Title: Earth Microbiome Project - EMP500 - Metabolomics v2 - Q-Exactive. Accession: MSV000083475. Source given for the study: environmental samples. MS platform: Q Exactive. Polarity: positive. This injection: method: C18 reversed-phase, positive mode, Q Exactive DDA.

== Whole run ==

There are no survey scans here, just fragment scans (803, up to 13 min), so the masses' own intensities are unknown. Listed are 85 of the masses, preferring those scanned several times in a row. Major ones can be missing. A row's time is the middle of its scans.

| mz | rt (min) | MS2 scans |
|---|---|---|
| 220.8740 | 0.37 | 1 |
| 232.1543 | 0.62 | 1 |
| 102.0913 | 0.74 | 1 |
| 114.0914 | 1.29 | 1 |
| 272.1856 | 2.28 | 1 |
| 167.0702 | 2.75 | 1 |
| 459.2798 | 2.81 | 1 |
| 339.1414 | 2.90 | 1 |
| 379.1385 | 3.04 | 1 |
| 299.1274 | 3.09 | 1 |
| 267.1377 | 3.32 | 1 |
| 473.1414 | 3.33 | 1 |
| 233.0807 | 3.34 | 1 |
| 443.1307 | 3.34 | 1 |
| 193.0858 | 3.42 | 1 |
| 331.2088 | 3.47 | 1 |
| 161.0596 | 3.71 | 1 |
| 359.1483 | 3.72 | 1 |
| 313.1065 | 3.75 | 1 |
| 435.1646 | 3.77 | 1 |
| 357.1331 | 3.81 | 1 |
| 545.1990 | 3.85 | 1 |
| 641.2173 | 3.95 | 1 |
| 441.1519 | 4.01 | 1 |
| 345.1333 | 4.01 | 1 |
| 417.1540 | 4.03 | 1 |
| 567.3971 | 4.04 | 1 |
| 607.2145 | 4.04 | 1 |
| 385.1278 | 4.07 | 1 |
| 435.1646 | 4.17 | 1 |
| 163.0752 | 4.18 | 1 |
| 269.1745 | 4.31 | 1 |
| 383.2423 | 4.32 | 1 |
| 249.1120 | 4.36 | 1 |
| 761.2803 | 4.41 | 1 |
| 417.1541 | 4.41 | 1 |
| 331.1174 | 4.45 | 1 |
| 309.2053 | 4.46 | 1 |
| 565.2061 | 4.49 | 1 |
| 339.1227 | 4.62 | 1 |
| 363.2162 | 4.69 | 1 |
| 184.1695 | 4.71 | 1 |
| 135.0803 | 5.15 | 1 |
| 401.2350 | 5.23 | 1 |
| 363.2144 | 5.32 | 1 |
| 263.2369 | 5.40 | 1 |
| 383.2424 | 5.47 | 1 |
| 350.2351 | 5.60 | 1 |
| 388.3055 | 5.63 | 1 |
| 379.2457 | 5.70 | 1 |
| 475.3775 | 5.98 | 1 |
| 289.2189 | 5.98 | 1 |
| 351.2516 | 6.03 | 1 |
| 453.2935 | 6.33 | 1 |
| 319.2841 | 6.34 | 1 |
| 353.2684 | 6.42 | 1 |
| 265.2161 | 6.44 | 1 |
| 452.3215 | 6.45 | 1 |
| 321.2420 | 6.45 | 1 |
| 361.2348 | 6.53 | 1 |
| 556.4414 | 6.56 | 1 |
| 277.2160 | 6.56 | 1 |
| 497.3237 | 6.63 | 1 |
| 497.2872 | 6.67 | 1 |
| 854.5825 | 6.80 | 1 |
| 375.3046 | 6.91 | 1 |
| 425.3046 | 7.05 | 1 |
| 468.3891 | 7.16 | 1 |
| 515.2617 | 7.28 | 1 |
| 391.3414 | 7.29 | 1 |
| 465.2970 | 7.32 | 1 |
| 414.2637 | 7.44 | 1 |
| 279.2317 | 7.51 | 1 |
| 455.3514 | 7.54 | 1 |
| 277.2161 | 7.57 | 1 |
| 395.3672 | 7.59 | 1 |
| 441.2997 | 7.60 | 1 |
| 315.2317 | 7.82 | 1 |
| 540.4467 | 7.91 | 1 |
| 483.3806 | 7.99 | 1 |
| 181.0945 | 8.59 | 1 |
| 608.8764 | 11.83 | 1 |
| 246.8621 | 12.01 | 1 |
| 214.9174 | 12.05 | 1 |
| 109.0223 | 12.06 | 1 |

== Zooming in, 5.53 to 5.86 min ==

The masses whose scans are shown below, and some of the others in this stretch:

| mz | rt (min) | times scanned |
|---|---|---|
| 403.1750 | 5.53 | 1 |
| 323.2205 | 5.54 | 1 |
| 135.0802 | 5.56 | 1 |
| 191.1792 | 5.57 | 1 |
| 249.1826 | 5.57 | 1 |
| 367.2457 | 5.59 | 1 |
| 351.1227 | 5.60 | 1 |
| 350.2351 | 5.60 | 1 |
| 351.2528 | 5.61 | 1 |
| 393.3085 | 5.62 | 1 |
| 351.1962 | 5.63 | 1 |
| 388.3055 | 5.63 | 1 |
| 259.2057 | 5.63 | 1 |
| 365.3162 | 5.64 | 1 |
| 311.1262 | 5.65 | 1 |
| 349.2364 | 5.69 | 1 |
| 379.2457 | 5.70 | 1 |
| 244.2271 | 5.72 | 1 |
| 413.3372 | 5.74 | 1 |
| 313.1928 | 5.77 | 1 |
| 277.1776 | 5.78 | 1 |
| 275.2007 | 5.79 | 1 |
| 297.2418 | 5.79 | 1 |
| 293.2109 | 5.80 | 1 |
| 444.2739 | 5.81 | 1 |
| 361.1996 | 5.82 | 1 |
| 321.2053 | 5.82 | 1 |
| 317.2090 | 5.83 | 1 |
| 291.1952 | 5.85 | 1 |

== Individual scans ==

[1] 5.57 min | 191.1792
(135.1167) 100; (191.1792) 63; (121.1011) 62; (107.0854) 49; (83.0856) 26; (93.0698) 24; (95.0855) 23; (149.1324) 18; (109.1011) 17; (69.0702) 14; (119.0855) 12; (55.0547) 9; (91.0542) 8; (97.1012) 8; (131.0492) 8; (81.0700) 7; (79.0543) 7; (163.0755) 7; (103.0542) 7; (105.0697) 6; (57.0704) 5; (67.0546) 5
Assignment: Composition C14H23+; not identified further.
Peaks:
  55.0547: C4H7+
  57.0704: C4H9+
  67.0546: C5H7+
  69.0702: C5H9+
  79.0543: C6H7+
  81.0700: C6H9+
  83.0856: C6H11+
  91.0542: C7H7+
  93.0698: C7H9+
  95.0855: C7H11+
  97.1012: C7H13+
  105.0697: C8H9+
  107.0854: C8H11+
  109.1011: C8H13+
  119.0855: C9H11+
  121.1011: C9H13+
  135.1167: C10H15+
  149.1324: C11H17+
  191.1792: C14H23+ (precursor)

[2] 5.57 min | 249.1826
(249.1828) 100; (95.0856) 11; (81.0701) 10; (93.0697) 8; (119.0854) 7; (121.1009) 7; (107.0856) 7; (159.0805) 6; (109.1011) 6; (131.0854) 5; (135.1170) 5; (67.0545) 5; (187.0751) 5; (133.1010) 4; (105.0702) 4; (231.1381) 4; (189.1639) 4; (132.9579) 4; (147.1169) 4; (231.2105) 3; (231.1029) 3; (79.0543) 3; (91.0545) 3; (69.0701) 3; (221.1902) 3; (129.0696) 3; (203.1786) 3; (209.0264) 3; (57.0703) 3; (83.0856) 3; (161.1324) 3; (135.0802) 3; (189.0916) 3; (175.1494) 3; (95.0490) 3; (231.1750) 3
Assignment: Likely formula C14H26O2 ([M+Na]+, ion C14H26NaO2+). This ion alone may not settle the call.
Peaks:
  57.0703: C4H9+
  67.0545: C5H7+
  69.0701: C5H9+
  79.0543: C6H7+
  81.0701: C6H9+
  83.0856: C6H11+
  91.0545: C7H7+
  93.0697: C7H9+
  95.0490: C6H7O+
  95.0856: C7H11+
  105.0702: C8H9+
  107.0856: C8H11+
  109.1011: C8H13+
  119.0854: C9H11+
  121.1009: C9H13+
  133.1010: C10H13+
  135.1170: C10H15+
  147.1169: C11H15+
  161.1324: C12H17+
  189.1639: C14H21+
  249.1828: C14H26NaO2+ (precursor)

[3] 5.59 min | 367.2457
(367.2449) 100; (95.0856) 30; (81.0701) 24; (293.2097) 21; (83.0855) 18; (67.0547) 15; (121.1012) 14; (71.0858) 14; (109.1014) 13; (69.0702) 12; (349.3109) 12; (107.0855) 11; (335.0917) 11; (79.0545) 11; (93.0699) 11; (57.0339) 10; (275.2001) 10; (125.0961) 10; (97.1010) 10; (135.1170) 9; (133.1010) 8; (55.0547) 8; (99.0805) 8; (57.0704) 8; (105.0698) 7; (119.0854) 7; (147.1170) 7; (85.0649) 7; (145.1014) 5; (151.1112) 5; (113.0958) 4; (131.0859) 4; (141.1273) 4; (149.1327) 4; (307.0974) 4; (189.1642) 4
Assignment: Ion formula probably C19H36NaO5+. This ion alone may not settle the call.
Peaks:
  55.0547: C4H7+
  57.0339: C3H5O+
  57.0704: C4H9+
  67.0547: C5H7+
  69.0702: C5H9+
  71.0858: C5H11+
  79.0545: C6H7+
  81.0701: C6H9+
  83.0855: C6H11+
  85.0649: C5H9O+
  93.0699: C7H9+
  95.0856: C7H11+
  97.1010: C7H13+
  99.0805: C6H11O+
  105.0698: C8H9+
  107.0855: C8H11+
  109.1014: C8H13+
  113.0958: C7H13O+
  119.0854: C9H11+
  121.1012: C9H13+
  125.0961: C8H13O+
  131.0859: C10H11+
  133.1010: C10H13+
  135.1170: C10H15+
  141.1273: C9H17O+
  145.1014: C11H13+
  147.1170: C11H15+
  149.1327: C11H17+
  151.1112: C10H15O+
  189.1642: C14H21+
  275.2001: C18H27O2+
  367.2449: C19H36NaO5+ (precursor)

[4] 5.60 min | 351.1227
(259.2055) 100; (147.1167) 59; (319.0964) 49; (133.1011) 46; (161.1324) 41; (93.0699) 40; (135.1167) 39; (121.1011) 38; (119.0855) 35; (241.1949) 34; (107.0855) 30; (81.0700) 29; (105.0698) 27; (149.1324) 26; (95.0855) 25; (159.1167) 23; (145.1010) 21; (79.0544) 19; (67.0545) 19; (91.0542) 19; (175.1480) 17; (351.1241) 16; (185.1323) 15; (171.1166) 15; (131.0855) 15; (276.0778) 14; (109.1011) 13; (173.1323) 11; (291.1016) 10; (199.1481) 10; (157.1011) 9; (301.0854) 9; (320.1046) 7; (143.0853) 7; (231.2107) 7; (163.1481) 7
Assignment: Ion formula probably C21H19O5+.
Peaks:
  67.0545: C5H7+
  79.0544: C6H7+
  81.0700: C6H9+
  91.0542: C7H7+
  93.0699: C7H9+
  95.0855: C7H11+
  105.0698: C8H9+
  107.0855: C8H11+
  119.0855: C9H11+
  121.1011: C9H13+
  131.0855: C10H11+
  133.1011: C10H13+
  143.0853: C11H11+
  145.1010: C11H13+
  157.1011: C12H13+
  171.1166: C13H15+
  276.0778: C18H12O3+•
  291.1016: C19H15O3+
  301.0854: C20H13O3+
  319.0964: C20H15O4+
  351.1241: C21H19O5+ (precursor)

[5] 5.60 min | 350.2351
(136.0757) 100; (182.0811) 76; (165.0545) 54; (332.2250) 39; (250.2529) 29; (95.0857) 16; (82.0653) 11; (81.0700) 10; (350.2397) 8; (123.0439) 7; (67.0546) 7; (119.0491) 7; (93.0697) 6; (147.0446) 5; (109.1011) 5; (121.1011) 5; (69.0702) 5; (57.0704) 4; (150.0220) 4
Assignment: Neutral losses: H2O to 332.2250. Tentative formulas, best first: C17H36NO4S+ 0.85. The first would be C17H35NO4S as [M+H]+. If C17H36NO4S+: fragments: 332.2250 C17H34NO3S+, 250.2529 C17H32N+, 150.0220 C4H8NO3S+, 136.0757 C8H10NO+, 123.0439 C7H7O2+, 121.1011 C9H13+, 119.0491 C8H7O+, 109.1011 C8H13+, 95.0857 C7H11+, 93.0697 C7H9+, 82.0653 C5H8N+, 81.0700 C6H9+, 69.0702 C5H9+, 67.0546 C5H7+, 57.0704 C4H9+. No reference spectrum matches.

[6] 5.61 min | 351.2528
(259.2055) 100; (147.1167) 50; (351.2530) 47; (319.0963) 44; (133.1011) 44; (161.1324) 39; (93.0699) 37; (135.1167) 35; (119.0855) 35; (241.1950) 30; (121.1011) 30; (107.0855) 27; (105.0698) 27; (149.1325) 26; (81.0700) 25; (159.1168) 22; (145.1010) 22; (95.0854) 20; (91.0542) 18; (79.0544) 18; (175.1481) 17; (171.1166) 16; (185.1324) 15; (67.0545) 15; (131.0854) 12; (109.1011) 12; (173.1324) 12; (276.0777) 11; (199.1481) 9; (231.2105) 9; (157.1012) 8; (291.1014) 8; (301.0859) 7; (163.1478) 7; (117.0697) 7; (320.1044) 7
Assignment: Likely formula C21H34O4 ([M+H]+, ion C21H35O4+).
Peaks:
  67.0545: C5H7+
  79.0544: C6H7+
  81.0700: C6H9+
  91.0542: C7H7+
  93.0699: C7H9+
  95.0854: C7H11+
  105.0698: C8H9+
  107.0855: C8H11+
  109.1011: C8H13+
  117.0697: C9H9+
  119.0855: C9H11+
  121.1011: C9H13+
  131.0854: C10H11+
  133.1011: C10H13+
  135.1167: C10H15+
  145.1010: C11H13+
  147.1167: C11H15+
  149.1325: C11H17+
  157.1012: C12H13+
  159.1168: C12H15+
  161.1324: C12H17+
  163.1478: C12H19+
  171.1166: C13H15+
  173.1324: C13H17+
  175.1481: C13H19+
  185.1324: C14H17+
  231.2105: C17H27+
  241.1950: C18H25+
  259.2055: C18H27O+
  351.2530: C21H35O4+ (precursor)

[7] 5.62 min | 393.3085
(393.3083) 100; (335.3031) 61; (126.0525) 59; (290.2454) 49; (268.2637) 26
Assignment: [M+Na]+ of C21H42N2O3; probably Myristamidopropyl betaine, CCCCCCCCCCCCCC(=O)NCCC[N+](C)(C)CC(=O)[O-] or a near isomer. Likely class: Carboxylic acids and derivatives.
Peaks:
  126.0525: C4H9NNaO2+
  268.2637: C17H34NO+
  290.2454: C17H33NNaO+
  335.3031: C19H40N2NaO+
  393.3083: C21H42N2NaO3+ (precursor)

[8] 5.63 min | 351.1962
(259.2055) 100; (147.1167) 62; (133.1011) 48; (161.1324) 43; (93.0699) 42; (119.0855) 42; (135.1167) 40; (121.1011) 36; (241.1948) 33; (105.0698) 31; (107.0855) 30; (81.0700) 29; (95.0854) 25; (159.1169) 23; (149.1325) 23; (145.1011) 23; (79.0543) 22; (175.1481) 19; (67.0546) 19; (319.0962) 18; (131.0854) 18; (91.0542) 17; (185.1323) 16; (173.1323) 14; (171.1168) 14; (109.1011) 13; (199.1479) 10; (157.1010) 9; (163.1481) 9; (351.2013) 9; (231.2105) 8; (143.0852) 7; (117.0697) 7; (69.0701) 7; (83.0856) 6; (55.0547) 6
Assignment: Fragments with one fitting formula: 173.1323 C13H17+, 171.1168 C13H15+, 163.1481 C12H19+, 161.1324 C12H17+, 159.1169 C12H15+, 157.1010 C12H13+, 149.1325 C11H17+, 147.1167 C11H15+, 145.1011 C11H13+, 143.0852 C11H11+, 135.1167 C10H15+, 133.1011 C10H13+, 131.0854 C10H11+, 121.1011 C9H13+, 119.0855 C9H11+, 117.0697 C9H9+, 109.1011 C8H13+, 107.0855 C8H11+, 105.0698 C8H9+, 95.0854 C7H11+, 93.0699 C7H9+, 91.0542 C7H7+, 83.0856 C6H11+, 81.0700 C6H9+, 79.0543 C6H7+, 69.0701 C5H9+, 67.0546 C5H7+. Possible markers: 91.0542 (benzyl or tropylium). Tentative formulas, best first: C23H27O3+ 0.36. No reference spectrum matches.

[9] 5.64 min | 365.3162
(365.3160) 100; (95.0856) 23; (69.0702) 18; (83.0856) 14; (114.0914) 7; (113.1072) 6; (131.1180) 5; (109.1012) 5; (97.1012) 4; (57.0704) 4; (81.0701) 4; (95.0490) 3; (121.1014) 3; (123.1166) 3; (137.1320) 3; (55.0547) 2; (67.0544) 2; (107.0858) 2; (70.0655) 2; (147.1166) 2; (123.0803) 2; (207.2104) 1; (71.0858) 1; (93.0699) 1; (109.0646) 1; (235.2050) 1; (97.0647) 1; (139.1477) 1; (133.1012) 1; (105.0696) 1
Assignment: Ion formula probably C22H41N2O2+.
Peaks:
  55.0547: C4H7+
  57.0704: C4H9+
  67.0544: C5H7+
  69.0702: C5H9+
  70.0655: C4H8N+
  71.0858: C5H11+
  81.0701: C6H9+
  83.0856: C6H11+
  93.0699: C7H9+
  95.0490: C6H7O+
  95.0856: C7H11+
  97.0647: C6H9O+
  97.1012: C7H13+
  105.0696: C8H9+
  107.0858: C8H11+
  109.0646: C7H9O+
  109.1012: C8H13+
  113.1072: C6H13N2+
  114.0914: C6H12NO+
  121.1014: C9H13+
  123.0803: C8H11O+
  123.1166: C9H15+
  131.1180: C6H15N2O+
  133.1012: C10H13+
  137.1320: C10H17+
  139.1477: C10H19+
  147.1166: C11H15+
  207.2104: C15H27+
  235.2050: C16H27O+
  365.3160: C22H41N2O2+ (precursor)

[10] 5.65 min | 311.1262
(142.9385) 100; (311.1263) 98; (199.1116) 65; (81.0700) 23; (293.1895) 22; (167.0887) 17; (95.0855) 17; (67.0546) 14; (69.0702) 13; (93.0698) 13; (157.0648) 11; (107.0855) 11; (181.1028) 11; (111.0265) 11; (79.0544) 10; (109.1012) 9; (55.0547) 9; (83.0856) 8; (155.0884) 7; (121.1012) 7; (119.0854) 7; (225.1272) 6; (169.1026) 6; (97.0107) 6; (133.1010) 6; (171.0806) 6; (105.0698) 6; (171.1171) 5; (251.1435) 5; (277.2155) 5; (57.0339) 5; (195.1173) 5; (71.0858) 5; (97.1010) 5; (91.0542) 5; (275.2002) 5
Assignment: Fragments with one fitting formula: 171.1171 C13H15+, 133.1010 C10H13+, 121.1012 C9H13+, 119.0854 C9H11+, 109.1012 C8H13+, 107.0855 C8H11+, 105.0698 C8H9+, 95.0855 C7H11+, 93.0698 C7H9+, 83.0856 C6H11+, 81.0700 C6H9+, 79.0544 C6H7+, 69.0702 C5H9+, 67.0546 C5H7+. Formula: undetermined. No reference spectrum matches.

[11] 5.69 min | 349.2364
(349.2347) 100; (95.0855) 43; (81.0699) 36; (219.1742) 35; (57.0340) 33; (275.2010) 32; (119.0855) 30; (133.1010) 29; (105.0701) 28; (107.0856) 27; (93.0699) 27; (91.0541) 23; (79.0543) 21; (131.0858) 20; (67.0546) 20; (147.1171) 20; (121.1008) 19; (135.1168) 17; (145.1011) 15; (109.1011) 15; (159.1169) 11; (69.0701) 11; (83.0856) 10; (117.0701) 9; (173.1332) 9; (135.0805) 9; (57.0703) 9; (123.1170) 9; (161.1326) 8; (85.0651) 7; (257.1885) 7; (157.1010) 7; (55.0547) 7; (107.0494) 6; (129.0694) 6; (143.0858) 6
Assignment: Fragments with one fitting formula: 161.1326 C12H17+, 159.1169 C12H15+, 157.1010 C12H13+, 147.1171 C11H15+, 145.1011 C11H13+, 143.0858 C11H11+, 135.1168 C10H15+, 135.0805 C9H11O+, 133.1010 C10H13+, 131.0858 C10H11+, 129.0694 C10H9+, 123.1170 C9H15+, 121.1008 C9H13+, 119.0855 C9H11+, 117.0701 C9H9+, 109.1011 C8H13+, 107.0856 C8H11+, 107.0494 C7H7O+, 105.0701 C8H9+, 95.0855 C7H11+, 93.0699 C7H9+, 91.0541 C7H7+, 85.0651 C5H9O+, 83.0856 C6H11+, 81.0699 C6H9+, 79.0543 C6H7+, 69.0701 C5H9+, 67.0546 C5H7+, 57.0703 C4H9+. Possible markers: 91.0541 (benzyl or tropylium). Tentative formulas, best first: C21H33O4+ 0.42. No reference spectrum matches.

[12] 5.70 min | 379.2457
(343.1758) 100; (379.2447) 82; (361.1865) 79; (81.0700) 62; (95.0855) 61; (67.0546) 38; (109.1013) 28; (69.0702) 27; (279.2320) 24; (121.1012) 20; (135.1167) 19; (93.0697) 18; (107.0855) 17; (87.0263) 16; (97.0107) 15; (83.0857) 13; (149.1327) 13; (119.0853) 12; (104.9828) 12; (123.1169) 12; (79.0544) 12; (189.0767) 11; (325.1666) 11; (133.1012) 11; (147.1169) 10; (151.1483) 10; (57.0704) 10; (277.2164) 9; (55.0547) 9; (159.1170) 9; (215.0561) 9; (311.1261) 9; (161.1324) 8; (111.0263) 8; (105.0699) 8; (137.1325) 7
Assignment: Ion formula probably C20H36NaO5+. This ion alone may not settle the call.
Peaks:
  55.0547: C4H7+
  57.0704: C4H9+
  67.0546: C5H7+
  69.0702: C5H9+
  79.0544: C6H7+
  81.0700: C6H9+
  83.0857: C6H11+
  93.0697: C7H9+
  95.0855: C7H11+
  104.9828: C2HO5+
  105.0699: C8H9+
  107.0855: C8H11+
  109.1013: C8H13+
  119.0853: C9H11+
  121.1012: C9H13+
  123.1169: C9H15+
  133.1012: C10H13+
  135.1167: C10H15+
  137.1325: C10H17+
  147.1169: C11H15+
  149.1327: C11H17+
  151.1483: C11H19+
  159.1170: C12H15+
  161.1324: C12H17+
  277.2164: C18H29O2+
  279.2320: C18H31O2+
  379.2447: C20H36NaO5+ (precursor)

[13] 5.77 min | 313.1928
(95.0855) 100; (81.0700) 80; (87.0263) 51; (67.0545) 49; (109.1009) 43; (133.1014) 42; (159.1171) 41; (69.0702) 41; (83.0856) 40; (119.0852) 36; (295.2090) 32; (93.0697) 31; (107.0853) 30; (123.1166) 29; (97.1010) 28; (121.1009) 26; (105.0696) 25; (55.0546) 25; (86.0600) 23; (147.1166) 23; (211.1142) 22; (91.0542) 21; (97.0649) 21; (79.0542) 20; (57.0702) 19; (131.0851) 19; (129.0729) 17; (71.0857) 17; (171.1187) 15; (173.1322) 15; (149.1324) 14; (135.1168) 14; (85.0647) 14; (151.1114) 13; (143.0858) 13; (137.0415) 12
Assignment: Fragments with one fitting formula: 173.1322 C13H17+, 159.1171 C12H15+, 151.1114 C10H15O+, 149.1324 C11H17+, 147.1166 C11H15+, 143.0858 C11H11+, 135.1168 C10H15+, 133.1014 C10H13+, 131.0851 C10H11+, 123.1166 C9H15+, 121.1009 C9H13+, 119.0852 C9H11+, 109.1009 C8H13+, 107.0853 C8H11+, 105.0696 C8H9+, 97.1010 C7H13+, 97.0649 C6H9O+, 95.0855 C7H11+, 93.0697 C7H9+, 91.0542 C7H7+, 86.0600 C4H8NO+, 85.0647 C5H9O+, 83.0856 C6H11+, 81.0700 C6H9+, 79.0542 C6H7+, 71.0857 C5H11+, 69.0702 C5H9+, 67.0545 C5H7+, 57.0702 C4H9+, 55.0546 C4H7+. Possible markers: 91.0542 (benzyl or tropylium). Formula: undetermined. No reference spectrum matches.

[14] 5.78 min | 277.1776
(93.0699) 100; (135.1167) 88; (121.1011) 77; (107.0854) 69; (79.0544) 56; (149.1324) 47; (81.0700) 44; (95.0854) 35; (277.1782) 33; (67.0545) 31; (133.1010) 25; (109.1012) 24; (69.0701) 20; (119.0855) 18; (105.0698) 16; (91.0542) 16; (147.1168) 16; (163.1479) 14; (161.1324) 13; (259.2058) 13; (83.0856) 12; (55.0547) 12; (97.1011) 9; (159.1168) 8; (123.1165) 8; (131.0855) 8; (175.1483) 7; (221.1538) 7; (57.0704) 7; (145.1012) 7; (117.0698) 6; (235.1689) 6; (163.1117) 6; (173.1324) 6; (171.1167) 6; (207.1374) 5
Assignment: Ion formula probably C15H26NaO3+.
Peaks:
  55.0547: C4H7+
  57.0704: C4H9+
  67.0545: C5H7+
  69.0701: C5H9+
  79.0544: C6H7+
  81.0700: C6H9+
  83.0856: C6H11+
  91.0542: C7H7+
  93.0699: C7H9+
  95.0854: C7H11+
  97.1011: C7H13+
  105.0698: C8H9+
  107.0854: C8H11+
  109.1012: C8H13+
  117.0698: C9H9+
  119.0855: C9H11+
  121.1011: C9H13+
  123.1165: C9H15+
  131.0855: C10H11+
  133.1010: C10H13+
  135.1167: C10H15+
  145.1012: C11H13+
  147.1168: C11H15+
  149.1324: C11H17+
  159.1168: C12H15+
  161.1324: C12H17+
  163.1117: C11H15O+
  163.1479: C12H19+
  171.1167: C13H15+
  173.1324: C13H17+
  175.1483: C13H19+
  207.1374: C13H19O2+
  221.1538: C14H21O2+
  235.1689: C15H23O2+
  277.1782: C15H26NaO3+ (precursor)

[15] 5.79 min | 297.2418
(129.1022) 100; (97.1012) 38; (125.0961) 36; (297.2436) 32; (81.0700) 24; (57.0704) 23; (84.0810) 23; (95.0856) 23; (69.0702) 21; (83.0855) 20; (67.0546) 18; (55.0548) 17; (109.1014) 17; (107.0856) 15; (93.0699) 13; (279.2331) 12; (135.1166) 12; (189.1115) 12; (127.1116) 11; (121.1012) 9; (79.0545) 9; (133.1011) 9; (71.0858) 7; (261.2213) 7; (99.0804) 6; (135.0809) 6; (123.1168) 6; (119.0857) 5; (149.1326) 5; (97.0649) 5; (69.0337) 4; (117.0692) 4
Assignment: Fragments with one fitting formula: 135.1166 C10H15+, 127.1116 C8H15O+, 125.0961 C8H13O+, 123.1168 C9H15+, 121.1012 C9H13+, 109.1014 C8H13+, 107.0856 C8H11+, 99.0804 C6H11O+, 97.1012 C7H13+, 95.0856 C7H11+, 93.0699 C7H9+, 84.0810 C5H10N+, 83.0855 C6H11+, 81.0700 C6H9+, 79.0545 C6H7+, 71.0858 C5H11+, 69.0702 C5H9+, 67.0546 C5H7+. Possible markers: 84.0810 (lysine or pipecolate immonium). Formula: undetermined. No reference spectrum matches.

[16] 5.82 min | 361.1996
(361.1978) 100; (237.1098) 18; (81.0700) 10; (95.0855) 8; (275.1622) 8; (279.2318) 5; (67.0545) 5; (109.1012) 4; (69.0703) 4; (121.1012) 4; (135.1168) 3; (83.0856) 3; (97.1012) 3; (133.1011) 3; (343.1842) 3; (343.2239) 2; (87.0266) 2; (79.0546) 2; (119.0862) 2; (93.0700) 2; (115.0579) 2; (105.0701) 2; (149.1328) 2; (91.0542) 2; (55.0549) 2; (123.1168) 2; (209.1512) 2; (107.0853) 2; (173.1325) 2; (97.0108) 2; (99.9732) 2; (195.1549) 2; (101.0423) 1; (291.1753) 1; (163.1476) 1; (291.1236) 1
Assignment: Ion formula probably C19H30NaO5+. This ion alone may not settle the call.
Peaks:
  55.0549: C4H7+
  67.0545: C5H7+
  69.0703: C5H9+
  79.0546: C6H7+
  81.0700: C6H9+
  83.0856: C6H11+
  91.0542: C7H7+
  93.0700: C7H9+
  95.0855: C7H11+
  97.1012: C7H13+
  105.0701: C8H9+
  107.0853: C8H11+
  109.1012: C8H13+
  119.0862: C9H11+
  121.1012: C9H13+
  123.1168: C9H15+
  133.1011: C10H13+
  135.1168: C10H15+
  149.1328: C11H17+
  163.1476: C12H19+
  173.1325: C13H17+
  209.1512: C11H22NaO2+
  237.1098: C11H18NaO4+
  275.1622: C15H24NaO3+
  361.1978: C19H30NaO5+ (precursor)

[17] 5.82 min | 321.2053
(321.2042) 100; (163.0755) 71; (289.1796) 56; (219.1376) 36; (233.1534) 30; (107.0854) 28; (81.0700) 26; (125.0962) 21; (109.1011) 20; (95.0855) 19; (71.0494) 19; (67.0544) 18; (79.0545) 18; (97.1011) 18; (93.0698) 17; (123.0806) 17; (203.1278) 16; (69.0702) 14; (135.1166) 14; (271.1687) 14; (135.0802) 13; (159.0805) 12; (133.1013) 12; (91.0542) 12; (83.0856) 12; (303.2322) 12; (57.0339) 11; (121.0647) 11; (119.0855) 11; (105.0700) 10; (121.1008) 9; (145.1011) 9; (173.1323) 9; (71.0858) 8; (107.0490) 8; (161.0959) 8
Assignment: A weak lead: FA 18:5;O2 methyl ester, C19H28O4, [M+H]+.
Peaks:
  57.0339: C3H5O+
  67.0544: C5H7+
  69.0702: C5H9+
  71.0494: C4H7O+
  71.0858: C5H11+
  79.0545: C6H7+
  81.0700: C6H9+
  83.0856: C6H11+
  91.0542: C7H7+
  93.0698: C7H9+
  95.0855: C7H11+
  97.1011: C7H13+
  105.0700: C8H9+
  107.0490: C7H7O+
  107.0854: C8H11+
  109.1011: C8H13+
  119.0855: C9H11+
  121.0647: C8H9O+
  121.1008: C9H13+
  123.0806: C8H11O+
  125.0962: C8H13O+
  133.1013: C10H13+
  135.0802: C9H11O+
  135.1166: C10H15+
  145.1011: C11H13+
  159.0805: C11H11O+
  161.0959: C11H13O+
  163.0755: C10H11O2+
  173.1323: C13H17+
  203.1278: C10H19O4+
  219.1376: C14H19O2+
  233.1534: C15H21O2+
  271.1687: C18H23O2+
  289.1796: C18H25O3+
  321.2042: C19H29O4+ (precursor)

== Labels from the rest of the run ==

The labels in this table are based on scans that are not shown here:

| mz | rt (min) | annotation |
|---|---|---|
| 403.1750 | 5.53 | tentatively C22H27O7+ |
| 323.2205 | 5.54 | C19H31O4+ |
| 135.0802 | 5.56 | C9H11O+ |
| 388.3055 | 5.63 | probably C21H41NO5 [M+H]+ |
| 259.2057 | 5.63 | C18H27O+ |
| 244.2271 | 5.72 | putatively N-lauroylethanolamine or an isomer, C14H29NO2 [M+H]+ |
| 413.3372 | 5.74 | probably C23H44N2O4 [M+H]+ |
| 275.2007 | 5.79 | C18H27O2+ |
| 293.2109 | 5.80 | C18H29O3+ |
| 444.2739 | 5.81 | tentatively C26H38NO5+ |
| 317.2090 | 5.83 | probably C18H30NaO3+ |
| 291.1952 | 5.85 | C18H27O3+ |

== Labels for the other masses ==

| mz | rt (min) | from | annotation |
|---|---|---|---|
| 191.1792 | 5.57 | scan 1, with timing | probably [M+H-2H2O]+ of the molecule that gives 249.1826 (C14H26O2) |
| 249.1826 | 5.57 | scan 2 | probably C14H26O2 [M+Na]+ |
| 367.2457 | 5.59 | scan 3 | tentatively C19H36NaO5+ |
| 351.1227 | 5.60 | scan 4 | tentatively C21H19O5+ |
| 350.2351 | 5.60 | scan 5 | unassigned |
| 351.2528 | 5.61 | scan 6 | probably C21H34O4 [M+H]+ |
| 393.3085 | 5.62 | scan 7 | likely Myristamidopropyl betaine or an isomer, C21H42N2O3 [M+Na]+, usually a lab contaminant |
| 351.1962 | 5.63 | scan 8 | unassigned |
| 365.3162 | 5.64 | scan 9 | tentatively C22H41N2O2+ |
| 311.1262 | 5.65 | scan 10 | unassigned |
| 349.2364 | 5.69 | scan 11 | unassigned |
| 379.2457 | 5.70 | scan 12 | tentatively C20H36NaO5+ |
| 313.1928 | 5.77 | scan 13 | unassigned |
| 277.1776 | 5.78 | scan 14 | tentatively C15H26NaO3+ |
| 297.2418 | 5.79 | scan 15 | unassigned |
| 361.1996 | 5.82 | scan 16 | tentatively C19H30NaO5+ |
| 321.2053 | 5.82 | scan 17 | tentatively FA 18:5;O2 methyl ester, C19H28O4 [M+H]+ |

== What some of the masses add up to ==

- At 5.57 min, 2 masses probably come from one molecule, C14H26O2: 249.1826 [M+Na]+ and 191.1792 [M+H-2H2O]+.